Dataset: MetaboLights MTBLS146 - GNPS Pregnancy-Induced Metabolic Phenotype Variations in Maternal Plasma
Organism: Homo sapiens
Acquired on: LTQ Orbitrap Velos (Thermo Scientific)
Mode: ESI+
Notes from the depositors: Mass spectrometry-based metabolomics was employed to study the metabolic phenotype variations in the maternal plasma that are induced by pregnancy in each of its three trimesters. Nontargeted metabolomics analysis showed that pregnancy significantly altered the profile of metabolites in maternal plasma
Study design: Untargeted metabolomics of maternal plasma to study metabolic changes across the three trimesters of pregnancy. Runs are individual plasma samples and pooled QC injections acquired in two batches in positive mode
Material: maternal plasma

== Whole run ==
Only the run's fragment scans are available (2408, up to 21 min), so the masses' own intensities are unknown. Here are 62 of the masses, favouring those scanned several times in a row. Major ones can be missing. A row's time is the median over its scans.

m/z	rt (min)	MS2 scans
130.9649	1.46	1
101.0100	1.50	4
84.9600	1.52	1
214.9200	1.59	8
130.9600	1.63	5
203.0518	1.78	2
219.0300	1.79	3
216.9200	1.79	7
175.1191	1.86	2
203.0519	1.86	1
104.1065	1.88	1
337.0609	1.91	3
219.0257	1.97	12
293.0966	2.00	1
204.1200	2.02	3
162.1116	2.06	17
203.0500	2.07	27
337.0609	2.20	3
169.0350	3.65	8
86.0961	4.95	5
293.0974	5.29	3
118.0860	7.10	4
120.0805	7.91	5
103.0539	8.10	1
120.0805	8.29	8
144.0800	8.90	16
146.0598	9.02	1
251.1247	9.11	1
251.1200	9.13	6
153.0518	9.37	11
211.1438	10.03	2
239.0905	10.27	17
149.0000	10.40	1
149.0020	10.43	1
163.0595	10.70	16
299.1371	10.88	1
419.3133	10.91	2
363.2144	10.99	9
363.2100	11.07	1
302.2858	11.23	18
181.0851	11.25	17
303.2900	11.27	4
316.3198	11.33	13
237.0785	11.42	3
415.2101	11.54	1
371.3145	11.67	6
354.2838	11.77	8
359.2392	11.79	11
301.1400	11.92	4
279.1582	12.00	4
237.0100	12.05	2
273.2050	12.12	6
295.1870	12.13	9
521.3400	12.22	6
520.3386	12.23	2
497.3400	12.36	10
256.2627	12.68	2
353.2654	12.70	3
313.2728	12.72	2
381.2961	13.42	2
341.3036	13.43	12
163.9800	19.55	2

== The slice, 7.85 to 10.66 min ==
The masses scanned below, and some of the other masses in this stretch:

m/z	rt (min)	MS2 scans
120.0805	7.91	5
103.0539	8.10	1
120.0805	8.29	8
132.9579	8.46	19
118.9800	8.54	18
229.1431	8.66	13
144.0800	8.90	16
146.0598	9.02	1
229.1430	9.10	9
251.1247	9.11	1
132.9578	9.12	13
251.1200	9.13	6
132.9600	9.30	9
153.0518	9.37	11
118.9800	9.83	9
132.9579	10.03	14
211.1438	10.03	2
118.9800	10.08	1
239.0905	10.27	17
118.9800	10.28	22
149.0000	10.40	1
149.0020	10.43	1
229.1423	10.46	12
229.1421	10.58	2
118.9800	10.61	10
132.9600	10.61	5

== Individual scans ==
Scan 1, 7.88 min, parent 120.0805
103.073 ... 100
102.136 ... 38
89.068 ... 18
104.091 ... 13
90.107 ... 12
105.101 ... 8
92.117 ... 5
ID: Tentative composition C8H10N+. A better scan would help confirm this. Much of the strong signal is not assigned to this ion.

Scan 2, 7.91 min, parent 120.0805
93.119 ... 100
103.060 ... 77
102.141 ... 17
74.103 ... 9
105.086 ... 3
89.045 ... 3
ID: Tentative composition C8H10N+. A better scan would help confirm this. Much of the strong signal is not assigned to this ion.

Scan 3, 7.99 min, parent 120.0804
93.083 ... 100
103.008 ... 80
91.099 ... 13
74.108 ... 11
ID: Tentative composition C8H10N+. A better scan would help confirm this. Much of the strong signal is not assigned to this ion.

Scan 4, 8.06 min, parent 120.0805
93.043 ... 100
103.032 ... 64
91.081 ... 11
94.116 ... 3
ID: Tentative composition C8H10N+. A better scan would help confirm this. Much of the strong signal is not assigned to this ion.

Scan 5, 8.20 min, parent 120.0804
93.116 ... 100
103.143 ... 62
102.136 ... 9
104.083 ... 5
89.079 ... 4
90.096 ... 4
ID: Tentative composition C8H10N+. A better scan would help confirm this. Much of the strong signal is not assigned to this ion.

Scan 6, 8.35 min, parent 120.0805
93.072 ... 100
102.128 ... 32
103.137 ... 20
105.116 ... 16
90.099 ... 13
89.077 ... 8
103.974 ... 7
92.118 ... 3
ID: Tentative composition C8H10N+. A better scan would help confirm this. Much of the strong signal is not assigned to this ion.

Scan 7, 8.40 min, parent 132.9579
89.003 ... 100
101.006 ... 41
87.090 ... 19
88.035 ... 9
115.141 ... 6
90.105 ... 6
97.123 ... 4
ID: Likely inorganic or metal-containing ion. A better scan would help confirm this.

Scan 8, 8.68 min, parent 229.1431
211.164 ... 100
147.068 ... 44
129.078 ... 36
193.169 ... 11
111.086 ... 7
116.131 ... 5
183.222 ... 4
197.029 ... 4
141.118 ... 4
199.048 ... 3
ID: The ion is C12H21O4+. A better scan would help confirm this. Much of the strong signal is not assigned to this ion.

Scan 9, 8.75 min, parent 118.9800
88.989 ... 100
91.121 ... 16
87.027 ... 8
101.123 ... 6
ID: Likely inorganic or metal-containing ion. A better scan would help confirm this.

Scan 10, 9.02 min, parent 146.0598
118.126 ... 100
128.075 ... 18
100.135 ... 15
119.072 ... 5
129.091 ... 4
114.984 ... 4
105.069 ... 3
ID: Tentative composition C9H8NO+. A better scan would help confirm this. Much of the strong signal is not assigned to this ion.

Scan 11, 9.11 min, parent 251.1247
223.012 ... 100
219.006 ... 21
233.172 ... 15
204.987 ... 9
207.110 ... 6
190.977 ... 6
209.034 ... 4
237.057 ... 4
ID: Tentative composition C12H20NaO4+. This ion alone may not settle the call. Much of the strong signal is not assigned to this ion.

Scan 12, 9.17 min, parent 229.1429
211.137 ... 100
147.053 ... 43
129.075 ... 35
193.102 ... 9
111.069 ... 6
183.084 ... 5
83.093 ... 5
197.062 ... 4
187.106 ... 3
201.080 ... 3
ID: Tentative composition C12H21O4+. A better scan would help confirm this. Much of the strong signal is not assigned to this ion.

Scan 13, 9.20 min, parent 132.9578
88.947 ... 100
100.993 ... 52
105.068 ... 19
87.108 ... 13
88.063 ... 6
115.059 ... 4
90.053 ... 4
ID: Likely inorganic or metal-containing ion. A better scan would help confirm this.

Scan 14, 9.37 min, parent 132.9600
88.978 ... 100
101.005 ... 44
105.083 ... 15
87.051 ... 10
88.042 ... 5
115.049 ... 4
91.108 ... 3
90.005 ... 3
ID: Likely inorganic or metal-containing ion. A better scan would help confirm this.

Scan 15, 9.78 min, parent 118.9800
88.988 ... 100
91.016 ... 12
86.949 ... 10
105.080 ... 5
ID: Likely inorganic or metal-containing ion. A better scan would help confirm this.

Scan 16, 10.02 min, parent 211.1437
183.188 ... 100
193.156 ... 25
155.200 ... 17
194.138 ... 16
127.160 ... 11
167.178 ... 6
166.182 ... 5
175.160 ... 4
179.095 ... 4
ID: Tentative composition C11H19N2O2+. A better scan would help confirm this. Much of the strong signal is not assigned to this ion.

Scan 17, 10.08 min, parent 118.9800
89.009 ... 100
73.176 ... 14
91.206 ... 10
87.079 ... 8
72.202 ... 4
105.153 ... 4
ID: Likely inorganic or metal-containing ion. A better scan would help confirm this.

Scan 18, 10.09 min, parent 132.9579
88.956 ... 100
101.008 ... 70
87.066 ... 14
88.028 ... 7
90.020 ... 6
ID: Likely inorganic or metal-containing ion. A better scan would help confirm this.

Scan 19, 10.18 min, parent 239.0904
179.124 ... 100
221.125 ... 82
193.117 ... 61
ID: The ion is C12H15O5+. A better scan would help confirm this. Much of the strong signal is not assigned to this ion.

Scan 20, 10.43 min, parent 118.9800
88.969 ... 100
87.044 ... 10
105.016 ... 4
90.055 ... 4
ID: Likely inorganic or metal-containing ion. A better scan would help confirm this.

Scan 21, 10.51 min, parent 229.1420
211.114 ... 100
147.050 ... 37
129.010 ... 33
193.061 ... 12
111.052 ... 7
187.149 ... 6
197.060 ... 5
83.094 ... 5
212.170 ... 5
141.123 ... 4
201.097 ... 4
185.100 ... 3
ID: Tentative composition C12H21O4+. A better scan would help confirm this. Much of the strong signal is not assigned to this ion.

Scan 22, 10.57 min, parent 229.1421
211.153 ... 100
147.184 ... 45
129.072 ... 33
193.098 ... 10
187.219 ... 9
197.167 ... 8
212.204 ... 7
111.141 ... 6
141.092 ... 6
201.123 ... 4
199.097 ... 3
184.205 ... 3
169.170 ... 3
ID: Tentative composition C12H21O4+. A better scan would help confirm this. Much of the strong signal is not assigned to this ion.

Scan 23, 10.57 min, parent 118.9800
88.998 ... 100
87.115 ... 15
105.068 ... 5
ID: Likely inorganic or metal-containing ion. A better scan would help confirm this.

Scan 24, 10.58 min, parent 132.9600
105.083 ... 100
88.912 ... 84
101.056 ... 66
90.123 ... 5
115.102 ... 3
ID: Likely inorganic or metal-containing ion. A better scan would help confirm this.

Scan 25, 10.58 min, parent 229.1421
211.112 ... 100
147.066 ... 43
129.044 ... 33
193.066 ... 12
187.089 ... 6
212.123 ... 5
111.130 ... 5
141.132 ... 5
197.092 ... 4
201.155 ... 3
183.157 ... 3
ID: The ion is C12H21O4+. A better scan would help confirm this. Much of the strong signal is not assigned to this ion.

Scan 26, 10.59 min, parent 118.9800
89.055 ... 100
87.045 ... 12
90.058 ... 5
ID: Likely inorganic or metal-containing ion. A better scan would help confirm this.

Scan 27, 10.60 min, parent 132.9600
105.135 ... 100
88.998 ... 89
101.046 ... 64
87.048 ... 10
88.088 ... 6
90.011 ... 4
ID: Likely inorganic or metal-containing ion. A better scan would help confirm this.

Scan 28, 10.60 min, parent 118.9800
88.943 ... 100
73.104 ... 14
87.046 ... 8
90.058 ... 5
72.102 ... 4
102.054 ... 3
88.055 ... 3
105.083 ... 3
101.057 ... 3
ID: Likely inorganic or metal-containing ion.

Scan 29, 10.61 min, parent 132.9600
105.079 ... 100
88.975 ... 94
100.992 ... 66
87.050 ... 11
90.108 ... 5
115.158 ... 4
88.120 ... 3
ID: Likely inorganic or metal-containing ion. A better scan would help confirm this.

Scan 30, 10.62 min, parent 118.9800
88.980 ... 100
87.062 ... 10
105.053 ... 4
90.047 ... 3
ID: Likely inorganic or metal-containing ion. A better scan would help confirm this.

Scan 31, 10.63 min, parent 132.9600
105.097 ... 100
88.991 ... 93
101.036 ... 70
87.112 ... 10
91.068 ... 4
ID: Likely inorganic or metal-containing ion. A better scan would help confirm this.

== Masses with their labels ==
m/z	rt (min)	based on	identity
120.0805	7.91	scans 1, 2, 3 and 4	tentatively C8H10N+ (the spectrum may be mixed)
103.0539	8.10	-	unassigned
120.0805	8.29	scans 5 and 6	tentatively C8H10N+ (the spectrum may be mixed)
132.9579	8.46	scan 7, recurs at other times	probably an inorganic or metal-containing ion (perhaps background, or a peak's tail)
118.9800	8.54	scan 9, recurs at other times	probably an inorganic or metal-containing ion (perhaps background, or a peak's tail)
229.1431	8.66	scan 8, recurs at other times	probably C12H21O4+ (the spectrum may be mixed) (perhaps background, or a peak's tail)
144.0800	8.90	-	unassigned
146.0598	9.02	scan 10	tentatively C9H8NO+ (the spectrum may be mixed)
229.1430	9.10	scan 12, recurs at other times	tentatively C12H21O4+ (the spectrum may be mixed) (perhaps background, or a peak's tail)
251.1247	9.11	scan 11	tentatively C12H20NaO4+ (the spectrum may be mixed)
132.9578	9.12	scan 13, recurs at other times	probably an inorganic or metal-containing ion (perhaps background, or a peak's tail)
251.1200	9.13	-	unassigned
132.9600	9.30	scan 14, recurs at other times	probably an inorganic or metal-containing ion (perhaps background, or a peak's tail)
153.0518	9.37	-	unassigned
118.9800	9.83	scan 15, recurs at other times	probably an inorganic or metal-containing ion (perhaps background, or a peak's tail)
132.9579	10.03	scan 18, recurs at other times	probably an inorganic or metal-containing ion (perhaps background, or a peak's tail)
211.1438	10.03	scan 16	tentatively C11H19N2O2+ (the spectrum may be mixed)
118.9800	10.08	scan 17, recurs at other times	probably an inorganic or metal-containing ion (perhaps background, or a peak's tail)
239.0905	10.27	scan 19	probably C12H15O5+ (the spectrum may be mixed)
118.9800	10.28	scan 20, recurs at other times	probably an inorganic or metal-containing ion (perhaps background, or a peak's tail)
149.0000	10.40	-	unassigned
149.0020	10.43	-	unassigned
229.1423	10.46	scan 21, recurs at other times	tentatively C12H21O4+ (the spectrum may be mixed) (perhaps background, or a peak's tail)
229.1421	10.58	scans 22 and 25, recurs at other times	tentatively C12H21O4+ (the spectrum may be mixed) (perhaps background, or a peak's tail)
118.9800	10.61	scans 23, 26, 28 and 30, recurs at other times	probably an inorganic or metal-containing ion (perhaps background, or a peak's tail)
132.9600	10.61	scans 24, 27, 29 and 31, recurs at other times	probably an inorganic or metal-containing ion (perhaps background, or a peak's tail)